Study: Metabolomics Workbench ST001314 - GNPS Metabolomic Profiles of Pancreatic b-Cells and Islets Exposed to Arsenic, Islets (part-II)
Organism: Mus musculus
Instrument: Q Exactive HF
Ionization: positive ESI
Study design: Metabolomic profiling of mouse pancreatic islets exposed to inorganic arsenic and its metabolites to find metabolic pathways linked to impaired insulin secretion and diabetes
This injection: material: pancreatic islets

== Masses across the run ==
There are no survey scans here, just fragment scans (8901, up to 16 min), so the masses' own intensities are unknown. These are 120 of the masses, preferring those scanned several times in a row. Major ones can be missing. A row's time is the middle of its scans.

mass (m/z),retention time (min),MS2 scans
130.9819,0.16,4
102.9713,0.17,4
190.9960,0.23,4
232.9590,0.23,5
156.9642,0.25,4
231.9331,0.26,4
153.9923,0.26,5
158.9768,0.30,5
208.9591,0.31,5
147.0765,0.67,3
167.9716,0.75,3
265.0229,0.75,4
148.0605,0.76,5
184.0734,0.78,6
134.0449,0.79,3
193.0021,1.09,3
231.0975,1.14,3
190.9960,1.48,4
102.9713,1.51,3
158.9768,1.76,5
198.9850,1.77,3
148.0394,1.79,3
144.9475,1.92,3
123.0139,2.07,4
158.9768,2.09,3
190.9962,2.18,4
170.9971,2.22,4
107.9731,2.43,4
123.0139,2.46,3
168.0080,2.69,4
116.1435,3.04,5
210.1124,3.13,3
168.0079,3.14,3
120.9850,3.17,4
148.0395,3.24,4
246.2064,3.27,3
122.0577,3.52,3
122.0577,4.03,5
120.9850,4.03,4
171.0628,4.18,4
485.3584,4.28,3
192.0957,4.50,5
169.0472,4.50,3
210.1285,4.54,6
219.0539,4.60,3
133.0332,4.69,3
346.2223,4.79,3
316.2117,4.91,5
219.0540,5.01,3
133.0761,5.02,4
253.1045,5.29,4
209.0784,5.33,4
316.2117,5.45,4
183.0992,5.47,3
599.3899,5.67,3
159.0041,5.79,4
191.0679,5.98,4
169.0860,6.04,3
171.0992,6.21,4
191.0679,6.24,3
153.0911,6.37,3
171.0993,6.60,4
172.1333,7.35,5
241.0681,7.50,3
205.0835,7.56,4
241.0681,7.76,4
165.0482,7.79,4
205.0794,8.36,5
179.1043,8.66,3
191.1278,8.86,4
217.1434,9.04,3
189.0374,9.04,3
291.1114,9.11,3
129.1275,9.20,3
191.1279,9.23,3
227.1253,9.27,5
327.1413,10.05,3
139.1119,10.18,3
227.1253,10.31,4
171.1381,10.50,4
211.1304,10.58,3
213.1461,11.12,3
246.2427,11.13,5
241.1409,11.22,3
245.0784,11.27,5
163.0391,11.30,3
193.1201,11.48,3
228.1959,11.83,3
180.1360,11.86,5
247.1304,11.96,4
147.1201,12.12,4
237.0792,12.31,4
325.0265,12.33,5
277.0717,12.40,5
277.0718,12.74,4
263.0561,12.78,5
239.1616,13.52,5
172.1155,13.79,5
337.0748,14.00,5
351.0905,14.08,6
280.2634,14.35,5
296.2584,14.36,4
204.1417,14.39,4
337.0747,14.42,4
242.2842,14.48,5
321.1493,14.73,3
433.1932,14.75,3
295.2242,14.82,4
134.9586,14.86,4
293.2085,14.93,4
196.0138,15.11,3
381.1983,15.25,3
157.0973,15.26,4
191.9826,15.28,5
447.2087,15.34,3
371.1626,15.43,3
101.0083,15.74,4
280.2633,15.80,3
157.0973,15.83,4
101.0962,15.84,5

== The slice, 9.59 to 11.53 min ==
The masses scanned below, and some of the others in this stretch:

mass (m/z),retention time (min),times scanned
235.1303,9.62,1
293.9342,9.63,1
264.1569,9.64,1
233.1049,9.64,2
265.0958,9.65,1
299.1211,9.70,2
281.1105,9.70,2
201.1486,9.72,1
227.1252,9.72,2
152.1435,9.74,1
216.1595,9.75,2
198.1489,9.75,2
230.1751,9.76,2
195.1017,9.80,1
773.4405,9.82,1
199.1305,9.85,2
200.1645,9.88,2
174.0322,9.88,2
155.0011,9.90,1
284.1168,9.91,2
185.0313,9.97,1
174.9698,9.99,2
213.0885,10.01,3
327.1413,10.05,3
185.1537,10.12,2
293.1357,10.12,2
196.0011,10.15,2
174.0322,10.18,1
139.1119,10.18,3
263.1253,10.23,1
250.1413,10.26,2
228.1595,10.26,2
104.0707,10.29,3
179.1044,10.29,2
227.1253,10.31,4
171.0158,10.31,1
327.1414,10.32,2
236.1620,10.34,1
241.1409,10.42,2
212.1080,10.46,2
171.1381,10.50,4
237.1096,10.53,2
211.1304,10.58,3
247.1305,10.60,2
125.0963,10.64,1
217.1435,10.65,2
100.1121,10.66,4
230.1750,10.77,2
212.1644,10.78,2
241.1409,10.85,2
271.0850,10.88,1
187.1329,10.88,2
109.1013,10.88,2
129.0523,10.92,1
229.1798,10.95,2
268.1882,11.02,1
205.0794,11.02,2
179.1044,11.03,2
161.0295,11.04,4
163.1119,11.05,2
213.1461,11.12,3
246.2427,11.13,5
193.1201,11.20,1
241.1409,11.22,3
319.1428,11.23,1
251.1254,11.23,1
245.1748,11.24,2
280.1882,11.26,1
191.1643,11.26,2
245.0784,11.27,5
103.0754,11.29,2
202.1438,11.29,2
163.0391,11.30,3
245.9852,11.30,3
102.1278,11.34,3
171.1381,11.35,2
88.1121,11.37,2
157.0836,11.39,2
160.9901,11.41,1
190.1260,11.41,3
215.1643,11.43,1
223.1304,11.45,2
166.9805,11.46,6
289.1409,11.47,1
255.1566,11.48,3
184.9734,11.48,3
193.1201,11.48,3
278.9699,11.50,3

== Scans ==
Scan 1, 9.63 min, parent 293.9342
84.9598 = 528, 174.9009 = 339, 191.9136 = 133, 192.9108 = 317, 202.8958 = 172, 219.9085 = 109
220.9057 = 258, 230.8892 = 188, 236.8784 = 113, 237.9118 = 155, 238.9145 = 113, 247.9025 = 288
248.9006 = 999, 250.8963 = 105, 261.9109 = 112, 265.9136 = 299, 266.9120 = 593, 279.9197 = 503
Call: Reads as inorganic or metal-containing ion.

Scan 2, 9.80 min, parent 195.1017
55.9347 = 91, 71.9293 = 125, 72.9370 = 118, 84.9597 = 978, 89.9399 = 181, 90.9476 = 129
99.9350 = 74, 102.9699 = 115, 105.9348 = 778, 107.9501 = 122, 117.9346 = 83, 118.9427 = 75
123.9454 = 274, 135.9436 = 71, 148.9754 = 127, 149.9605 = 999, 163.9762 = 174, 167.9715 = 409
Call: Composition C11H15O3+; not identified further. Possibly formed in the source. Much of the strong signal is not assigned to this ion.

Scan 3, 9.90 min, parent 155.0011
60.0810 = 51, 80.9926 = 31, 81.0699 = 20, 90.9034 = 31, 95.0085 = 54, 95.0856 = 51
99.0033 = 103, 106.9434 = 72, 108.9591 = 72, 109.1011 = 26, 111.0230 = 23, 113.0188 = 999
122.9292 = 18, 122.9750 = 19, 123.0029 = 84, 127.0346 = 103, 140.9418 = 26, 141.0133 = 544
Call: No confident match or formula.

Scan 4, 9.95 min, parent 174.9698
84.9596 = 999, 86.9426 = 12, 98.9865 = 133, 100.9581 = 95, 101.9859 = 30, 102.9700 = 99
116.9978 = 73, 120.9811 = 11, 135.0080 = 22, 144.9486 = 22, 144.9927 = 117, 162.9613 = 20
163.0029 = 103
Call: Reads as inorganic or metal-containing ion.

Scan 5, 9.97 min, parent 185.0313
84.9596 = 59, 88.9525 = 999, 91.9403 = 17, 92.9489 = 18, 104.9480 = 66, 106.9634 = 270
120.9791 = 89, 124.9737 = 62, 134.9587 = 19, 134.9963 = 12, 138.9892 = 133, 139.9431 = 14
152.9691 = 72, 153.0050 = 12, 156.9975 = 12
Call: Reads as inorganic or metal-containing ion.

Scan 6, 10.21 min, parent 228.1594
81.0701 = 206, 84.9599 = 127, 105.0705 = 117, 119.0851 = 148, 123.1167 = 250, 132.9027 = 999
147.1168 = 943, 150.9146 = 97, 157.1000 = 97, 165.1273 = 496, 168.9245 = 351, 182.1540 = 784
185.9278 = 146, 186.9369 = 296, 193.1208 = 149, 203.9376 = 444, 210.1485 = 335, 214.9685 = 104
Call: Composition C12H22NO3+; not identified further.
Annotated peaks:
- 81.0701 = C6H9+
- 105.0705 = C8H9+
- 119.0851 = C9H11+
- 123.1167 = C9H15+
- 147.1168 = C11H15+
- 165.1273 = C11H17O+ (CH5NO2 lost)
- 182.1540 = C11H20NO+ (CH2O2 lost)
- 210.1485 = C12H20NO2+ (H2O lost)

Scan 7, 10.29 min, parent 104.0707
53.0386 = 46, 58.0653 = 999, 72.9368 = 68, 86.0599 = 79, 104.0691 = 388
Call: Likely formula C4H9NO2 ([M+H]+, ion C4H10NO2+).
Annotated peaks:
- 58.0653 = C3H8N+ (CH2O2 lost)
- 86.0599 = C4H8NO+ (H2O lost)
Ranked candidates for C4H9NO2 [M+H]+:
- 3-amino-1-hydroxybutan-2-one, CC(N)C(=O)CO (0.14)
- 1-amino-1-hydroxybutan-2-one, CCC(=O)C(N)O (0.06)
- Dimethylglycine, CN(C)CC(=O)O (0.04)
- N-Ethylglycine, CCNCC(=O)O (0.04)
- not listed (0.72)

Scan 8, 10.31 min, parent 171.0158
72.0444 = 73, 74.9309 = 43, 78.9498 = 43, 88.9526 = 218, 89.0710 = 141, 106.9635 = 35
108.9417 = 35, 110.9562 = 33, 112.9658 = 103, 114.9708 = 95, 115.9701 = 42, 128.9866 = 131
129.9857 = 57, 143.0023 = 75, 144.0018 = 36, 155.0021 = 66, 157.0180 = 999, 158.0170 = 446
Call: Unassigned.

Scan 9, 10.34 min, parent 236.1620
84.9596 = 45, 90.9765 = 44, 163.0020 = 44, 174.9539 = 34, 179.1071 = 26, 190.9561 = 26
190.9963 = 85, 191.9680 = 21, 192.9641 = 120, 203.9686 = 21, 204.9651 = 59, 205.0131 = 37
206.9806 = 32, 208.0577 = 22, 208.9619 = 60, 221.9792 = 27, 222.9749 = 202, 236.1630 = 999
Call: Composition C12H23NNaO2+; not identified further. This ion alone may not settle the call.

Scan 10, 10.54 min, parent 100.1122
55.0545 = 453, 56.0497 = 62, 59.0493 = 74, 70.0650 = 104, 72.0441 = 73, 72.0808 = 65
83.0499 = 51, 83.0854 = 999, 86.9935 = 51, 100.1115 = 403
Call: Tentatively Cyclohexylamine, NC1CCCCC1 (C6H13N, [M+H]+).
Annotated peaks:
- 55.0545 = C4H7+ (C2H7N lost)
- 56.0497 = C3H6N+ (C3H8 lost)
- 70.0650 = C4H8N+ (C2H6 lost)
- 72.0808 = C4H10N+ (C2H4 lost)
- 83.0854 = C6H11+ (NH3 lost)
- 100.1115 = precursor
Ranked candidates for C6H13N [M+H]+:
- Cyclohexylamine, NC1CCCCC1 (0.62)
- not listed (0.38)

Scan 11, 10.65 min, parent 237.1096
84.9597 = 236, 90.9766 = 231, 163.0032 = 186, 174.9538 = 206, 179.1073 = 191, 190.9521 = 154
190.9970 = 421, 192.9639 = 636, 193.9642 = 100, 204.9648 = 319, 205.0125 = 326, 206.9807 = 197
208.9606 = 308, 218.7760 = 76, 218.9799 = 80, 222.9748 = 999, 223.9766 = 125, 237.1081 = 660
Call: Reads as inorganic or metal-containing ion.

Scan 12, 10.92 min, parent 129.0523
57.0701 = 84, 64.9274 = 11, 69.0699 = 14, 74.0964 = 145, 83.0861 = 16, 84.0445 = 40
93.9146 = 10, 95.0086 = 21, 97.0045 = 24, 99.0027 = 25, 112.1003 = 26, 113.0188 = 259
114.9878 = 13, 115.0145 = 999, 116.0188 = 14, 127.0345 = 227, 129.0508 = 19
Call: Reads as magnesium adduct ion (MgC6H10Na+).

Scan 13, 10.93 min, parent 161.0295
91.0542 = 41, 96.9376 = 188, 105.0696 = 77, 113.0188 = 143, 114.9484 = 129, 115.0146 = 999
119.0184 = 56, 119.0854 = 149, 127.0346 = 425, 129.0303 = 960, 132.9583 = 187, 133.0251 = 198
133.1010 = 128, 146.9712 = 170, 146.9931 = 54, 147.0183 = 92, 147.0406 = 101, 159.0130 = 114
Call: No annotation.

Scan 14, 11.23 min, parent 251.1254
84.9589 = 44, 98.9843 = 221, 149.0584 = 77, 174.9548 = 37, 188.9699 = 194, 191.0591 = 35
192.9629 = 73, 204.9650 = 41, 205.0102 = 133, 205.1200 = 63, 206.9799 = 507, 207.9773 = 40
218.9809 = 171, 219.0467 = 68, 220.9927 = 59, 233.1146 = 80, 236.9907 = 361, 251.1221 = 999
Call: Neutral losses: H2O to 233.1146, CH2O2 to 205.1200.

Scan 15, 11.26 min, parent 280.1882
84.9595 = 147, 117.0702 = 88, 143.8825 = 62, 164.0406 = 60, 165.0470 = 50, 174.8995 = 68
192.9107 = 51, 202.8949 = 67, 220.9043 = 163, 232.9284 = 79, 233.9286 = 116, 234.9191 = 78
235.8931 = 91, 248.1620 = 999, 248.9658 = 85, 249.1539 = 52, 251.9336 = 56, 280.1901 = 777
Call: Neutral losses: CH4O to 248.1620.

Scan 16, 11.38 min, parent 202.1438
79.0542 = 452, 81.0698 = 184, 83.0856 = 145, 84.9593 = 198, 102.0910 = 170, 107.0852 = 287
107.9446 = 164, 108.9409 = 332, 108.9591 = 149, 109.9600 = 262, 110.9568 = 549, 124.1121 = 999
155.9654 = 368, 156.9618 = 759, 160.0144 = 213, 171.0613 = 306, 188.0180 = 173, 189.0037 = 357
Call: Composition C10H20NO3+; not identified further. A better scan would help confirm this. Much of the strong signal is not assigned to this ion.

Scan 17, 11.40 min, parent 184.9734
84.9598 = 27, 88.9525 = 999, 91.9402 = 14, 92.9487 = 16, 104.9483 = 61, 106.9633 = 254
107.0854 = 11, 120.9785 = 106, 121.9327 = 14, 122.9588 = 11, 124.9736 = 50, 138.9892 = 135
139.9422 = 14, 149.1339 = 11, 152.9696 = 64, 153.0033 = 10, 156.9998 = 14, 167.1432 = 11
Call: Reads as inorganic or metal-containing ion.

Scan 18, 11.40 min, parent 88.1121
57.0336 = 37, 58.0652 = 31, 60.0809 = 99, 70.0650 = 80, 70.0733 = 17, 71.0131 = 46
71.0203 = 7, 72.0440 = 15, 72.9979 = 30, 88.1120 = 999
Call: Likely formula C5H13N ([M+H]+, ion C5H14N+).

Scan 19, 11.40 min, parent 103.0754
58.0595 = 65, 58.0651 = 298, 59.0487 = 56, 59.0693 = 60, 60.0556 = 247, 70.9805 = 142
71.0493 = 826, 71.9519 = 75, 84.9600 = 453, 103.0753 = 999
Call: Likely formula C5H10O2 ([M+H]+, ion C5H11O2+).

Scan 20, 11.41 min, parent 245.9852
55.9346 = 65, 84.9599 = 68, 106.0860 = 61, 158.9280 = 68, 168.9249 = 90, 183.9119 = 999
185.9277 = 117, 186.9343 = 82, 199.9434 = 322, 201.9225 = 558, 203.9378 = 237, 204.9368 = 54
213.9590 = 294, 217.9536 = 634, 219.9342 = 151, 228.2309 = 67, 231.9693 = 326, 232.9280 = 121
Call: Reads as inorganic or metal-containing ion.

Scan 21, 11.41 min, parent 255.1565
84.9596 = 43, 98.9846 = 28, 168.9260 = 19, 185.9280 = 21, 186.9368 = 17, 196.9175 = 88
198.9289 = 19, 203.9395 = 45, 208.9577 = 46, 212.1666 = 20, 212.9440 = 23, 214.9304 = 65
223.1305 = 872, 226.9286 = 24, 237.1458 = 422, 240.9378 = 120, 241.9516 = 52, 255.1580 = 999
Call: Ion formula probably C12H24NaO4+.
Annotated peaks:
- 223.1305 = C11H20NaO3+ (CH4O lost)
- 237.1458 = C12H22NaO3+ (H2O lost)
- 255.1580 = precursor

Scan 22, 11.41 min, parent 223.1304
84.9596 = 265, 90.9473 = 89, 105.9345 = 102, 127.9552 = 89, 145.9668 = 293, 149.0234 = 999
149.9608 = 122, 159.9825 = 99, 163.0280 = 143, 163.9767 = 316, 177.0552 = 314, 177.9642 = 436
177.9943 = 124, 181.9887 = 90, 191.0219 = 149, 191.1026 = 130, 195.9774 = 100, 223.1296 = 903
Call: Ion formula probably C11H20NaO3+. This spectrum alone may not be enough to confirm it. Much of the strong signal is not assigned to this ion.

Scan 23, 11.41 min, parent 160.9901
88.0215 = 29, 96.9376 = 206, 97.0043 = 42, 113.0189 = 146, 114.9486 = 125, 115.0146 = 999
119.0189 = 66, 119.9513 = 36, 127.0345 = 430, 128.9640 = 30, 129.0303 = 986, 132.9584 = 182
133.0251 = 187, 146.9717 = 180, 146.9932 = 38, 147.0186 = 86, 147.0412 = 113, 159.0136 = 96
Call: Reads as magnesium adduct ion (MgC7H5OS+).

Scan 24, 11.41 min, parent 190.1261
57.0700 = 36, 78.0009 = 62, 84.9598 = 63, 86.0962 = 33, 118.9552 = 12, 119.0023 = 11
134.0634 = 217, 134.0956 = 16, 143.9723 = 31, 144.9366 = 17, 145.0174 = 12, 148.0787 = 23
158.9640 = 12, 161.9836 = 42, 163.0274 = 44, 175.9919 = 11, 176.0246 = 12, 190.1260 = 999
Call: Ion formula probably C9H20NOS+.
Annotated peaks:
- 57.0700 = C4H9+
- 78.0009 = CH4NOS+
- 86.0962 = C5H12N+
- 134.0634 = C5H12NOS+ (C4H8 lost)
- 148.0787 = C6H14NOS+ (C3H6 lost)
- 190.1260 = precursor

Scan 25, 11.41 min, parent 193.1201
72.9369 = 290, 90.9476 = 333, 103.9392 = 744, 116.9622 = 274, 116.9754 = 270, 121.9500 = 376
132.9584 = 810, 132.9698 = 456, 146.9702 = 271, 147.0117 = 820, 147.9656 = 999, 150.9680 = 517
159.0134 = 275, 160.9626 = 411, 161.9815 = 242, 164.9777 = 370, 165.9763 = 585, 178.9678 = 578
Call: Reads as inorganic or metal-containing ion.

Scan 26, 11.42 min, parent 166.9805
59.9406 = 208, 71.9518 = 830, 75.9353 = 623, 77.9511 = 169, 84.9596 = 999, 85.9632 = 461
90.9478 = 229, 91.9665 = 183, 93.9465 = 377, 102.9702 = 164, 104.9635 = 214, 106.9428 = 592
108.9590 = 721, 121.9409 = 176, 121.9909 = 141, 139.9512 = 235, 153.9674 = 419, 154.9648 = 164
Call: Reads as inorganic or metal-containing ion.

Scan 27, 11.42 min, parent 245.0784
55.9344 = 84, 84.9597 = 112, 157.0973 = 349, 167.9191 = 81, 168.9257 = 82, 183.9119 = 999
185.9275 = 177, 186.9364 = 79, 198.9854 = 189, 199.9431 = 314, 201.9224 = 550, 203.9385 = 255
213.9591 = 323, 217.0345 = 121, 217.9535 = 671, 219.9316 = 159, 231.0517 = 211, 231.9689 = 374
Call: Composition C12H14NaO4+; not identified further. This ion alone may not settle the call.

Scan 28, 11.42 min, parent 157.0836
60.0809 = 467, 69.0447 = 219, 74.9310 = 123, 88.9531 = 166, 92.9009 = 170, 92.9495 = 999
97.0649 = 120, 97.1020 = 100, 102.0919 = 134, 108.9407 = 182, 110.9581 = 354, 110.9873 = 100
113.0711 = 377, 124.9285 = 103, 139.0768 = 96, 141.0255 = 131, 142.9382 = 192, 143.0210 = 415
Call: Ion formula probably C6H14NaO3+. This spectrum alone may not be enough to confirm it.

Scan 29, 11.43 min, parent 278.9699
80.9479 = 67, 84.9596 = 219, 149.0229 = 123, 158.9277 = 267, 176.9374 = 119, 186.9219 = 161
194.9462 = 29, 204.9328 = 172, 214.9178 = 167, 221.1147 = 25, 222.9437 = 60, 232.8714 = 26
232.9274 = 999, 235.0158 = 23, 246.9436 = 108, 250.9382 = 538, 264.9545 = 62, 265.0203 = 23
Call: Reads as inorganic or metal-containing ion.

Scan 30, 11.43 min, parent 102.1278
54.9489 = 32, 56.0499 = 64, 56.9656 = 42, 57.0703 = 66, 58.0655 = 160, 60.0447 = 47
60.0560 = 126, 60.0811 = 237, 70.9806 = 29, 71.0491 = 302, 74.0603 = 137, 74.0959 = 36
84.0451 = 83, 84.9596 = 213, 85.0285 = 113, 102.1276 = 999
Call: Composition C6H16N+; not identified further.

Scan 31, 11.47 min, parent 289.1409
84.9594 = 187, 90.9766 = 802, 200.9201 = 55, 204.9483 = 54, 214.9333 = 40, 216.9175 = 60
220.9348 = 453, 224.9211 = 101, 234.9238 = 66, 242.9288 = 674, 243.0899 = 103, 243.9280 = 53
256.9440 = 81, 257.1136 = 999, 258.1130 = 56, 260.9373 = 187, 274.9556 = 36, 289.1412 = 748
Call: Likely formula C15H22O4 ([M+Na]+, ion C15H22NaO4+). Much of the strong signal is not assigned to this ion.

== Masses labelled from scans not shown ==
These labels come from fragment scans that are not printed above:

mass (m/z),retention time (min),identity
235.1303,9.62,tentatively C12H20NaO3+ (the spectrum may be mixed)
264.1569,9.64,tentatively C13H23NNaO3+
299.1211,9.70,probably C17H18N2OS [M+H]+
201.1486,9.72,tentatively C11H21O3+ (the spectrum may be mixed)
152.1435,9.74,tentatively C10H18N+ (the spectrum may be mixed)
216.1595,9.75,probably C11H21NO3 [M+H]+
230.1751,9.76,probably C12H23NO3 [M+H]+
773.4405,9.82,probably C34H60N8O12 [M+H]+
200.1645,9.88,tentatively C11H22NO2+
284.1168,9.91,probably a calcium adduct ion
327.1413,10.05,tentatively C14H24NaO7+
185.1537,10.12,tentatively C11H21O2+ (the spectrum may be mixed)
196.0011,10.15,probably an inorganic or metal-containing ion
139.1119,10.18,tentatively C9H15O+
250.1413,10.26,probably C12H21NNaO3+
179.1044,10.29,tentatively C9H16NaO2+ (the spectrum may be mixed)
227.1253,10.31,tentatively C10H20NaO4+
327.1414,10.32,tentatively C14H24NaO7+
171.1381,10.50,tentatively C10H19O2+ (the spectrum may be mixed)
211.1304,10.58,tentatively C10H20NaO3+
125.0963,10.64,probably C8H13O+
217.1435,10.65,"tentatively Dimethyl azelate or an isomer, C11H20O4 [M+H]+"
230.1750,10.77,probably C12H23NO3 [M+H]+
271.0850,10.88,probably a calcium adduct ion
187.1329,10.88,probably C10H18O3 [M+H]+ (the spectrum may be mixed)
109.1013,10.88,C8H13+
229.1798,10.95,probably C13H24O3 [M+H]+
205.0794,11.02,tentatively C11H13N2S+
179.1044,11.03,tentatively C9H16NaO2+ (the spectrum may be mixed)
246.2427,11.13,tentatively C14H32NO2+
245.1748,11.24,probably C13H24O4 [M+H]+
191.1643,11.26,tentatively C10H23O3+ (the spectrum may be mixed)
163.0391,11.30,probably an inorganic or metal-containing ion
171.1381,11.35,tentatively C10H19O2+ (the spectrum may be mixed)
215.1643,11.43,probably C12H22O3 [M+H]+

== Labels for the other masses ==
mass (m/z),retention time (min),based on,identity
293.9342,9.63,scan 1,probably an inorganic or metal-containing ion
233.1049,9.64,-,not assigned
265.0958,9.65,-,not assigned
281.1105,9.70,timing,probably [M+H-H2O]+ of the molecule that gives 299.1211 (C17H18N2OS)
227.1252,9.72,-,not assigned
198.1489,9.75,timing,probably [M+H-H2O]+ of the molecule that gives 216.1595 (C11H21NO3)
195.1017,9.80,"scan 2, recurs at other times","probably C11H15O3+ (the spectrum may be mixed) (perhaps background, or a peak's tail)"
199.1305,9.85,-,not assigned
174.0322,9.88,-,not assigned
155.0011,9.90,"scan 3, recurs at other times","not assigned (perhaps background, or a peak's tail)"
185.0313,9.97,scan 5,probably an inorganic or metal-containing ion
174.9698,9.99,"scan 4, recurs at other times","probably an inorganic or metal-containing ion (perhaps background, or a peak's tail)"
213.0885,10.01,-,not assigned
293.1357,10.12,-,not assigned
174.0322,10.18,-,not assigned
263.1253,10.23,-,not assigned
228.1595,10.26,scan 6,C12H22NO3+
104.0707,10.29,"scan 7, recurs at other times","probably C4H9NO2 [M+H]+ (perhaps background, or a peak's tail)"
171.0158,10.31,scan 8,not assigned
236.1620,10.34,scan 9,probably C12H23NNaO2+
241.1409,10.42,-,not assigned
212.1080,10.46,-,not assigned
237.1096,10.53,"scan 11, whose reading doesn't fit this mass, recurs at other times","not assigned (perhaps background, or a peak's tail)"
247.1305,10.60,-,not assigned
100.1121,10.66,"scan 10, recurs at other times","tentatively Cyclohexylamine, C6H13N [M+H]+, usually a lab contaminant (perhaps background, or a peak's tail)"
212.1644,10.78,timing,probably [M+H-H2O]+ of the molecule that gives 230.1750 (C12H23NO3)
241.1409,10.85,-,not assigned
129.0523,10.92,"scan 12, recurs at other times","probably a magnesium adduct ion (perhaps background, or a peak's tail)"
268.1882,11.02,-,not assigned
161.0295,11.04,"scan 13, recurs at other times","not assigned (perhaps background, or a peak's tail)"
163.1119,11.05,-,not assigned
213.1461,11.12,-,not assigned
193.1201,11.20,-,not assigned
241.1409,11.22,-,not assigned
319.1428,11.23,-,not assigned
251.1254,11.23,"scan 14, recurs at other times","not assigned (perhaps background, or a peak's tail)"
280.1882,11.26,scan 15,not assigned
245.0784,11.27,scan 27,probably C12H14NaO4+
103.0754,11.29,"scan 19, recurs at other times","probably C5H10O2 [M+H]+ (perhaps background, or a peak's tail)"
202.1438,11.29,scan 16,probably C10H20NO3+ (the spectrum may be mixed)
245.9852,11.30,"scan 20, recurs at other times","probably an inorganic or metal-containing ion (perhaps background, or a peak's tail)"
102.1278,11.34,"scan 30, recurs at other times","probably C6H16N+ (perhaps background, or a peak's tail)"
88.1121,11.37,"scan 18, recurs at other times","probably C5H13N [M+H]+ (perhaps background, or a peak's tail)"
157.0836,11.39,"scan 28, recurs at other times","tentatively C6H14NaO3+ (perhaps background, or a peak's tail)"
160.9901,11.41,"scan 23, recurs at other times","probably a magnesium adduct ion (perhaps background, or a peak's tail)"
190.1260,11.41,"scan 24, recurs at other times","tentatively C9H20NOS+ (perhaps background, or a peak's tail)"
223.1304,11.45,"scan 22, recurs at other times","tentatively C11H20NaO3+ (the spectrum may be mixed) (perhaps background, or a peak's tail)"
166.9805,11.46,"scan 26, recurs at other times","probably an inorganic or metal-containing ion (perhaps background, or a peak's tail)"
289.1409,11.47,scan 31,probably C15H22O4 [M+Na]+ (the spectrum may be mixed)
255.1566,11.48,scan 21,tentatively C12H24NaO4+
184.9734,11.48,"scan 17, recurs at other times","probably an inorganic or metal-containing ion (perhaps background, or a peak's tail)"
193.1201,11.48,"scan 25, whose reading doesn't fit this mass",not assigned
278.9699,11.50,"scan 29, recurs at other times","probably an inorganic or metal-containing ion (perhaps background, or a peak's tail)"

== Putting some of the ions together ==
- At 9.70 min, 2 masses probably come from one molecule, C17H18N2OS: 299.1211 [M+H]+ and 281.1105 [M+H-H2O]+.
- At 9.75 min, 2 masses probably come from one molecule, C11H21NO3: 216.1595 [M+H]+ and 198.1489 [M+H-H2O]+.
- At 10.77 min, 2 masses probably come from one molecule, C12H23NO3: 230.1750 [M+H]+ and 212.1644 [M+H-H2O]+.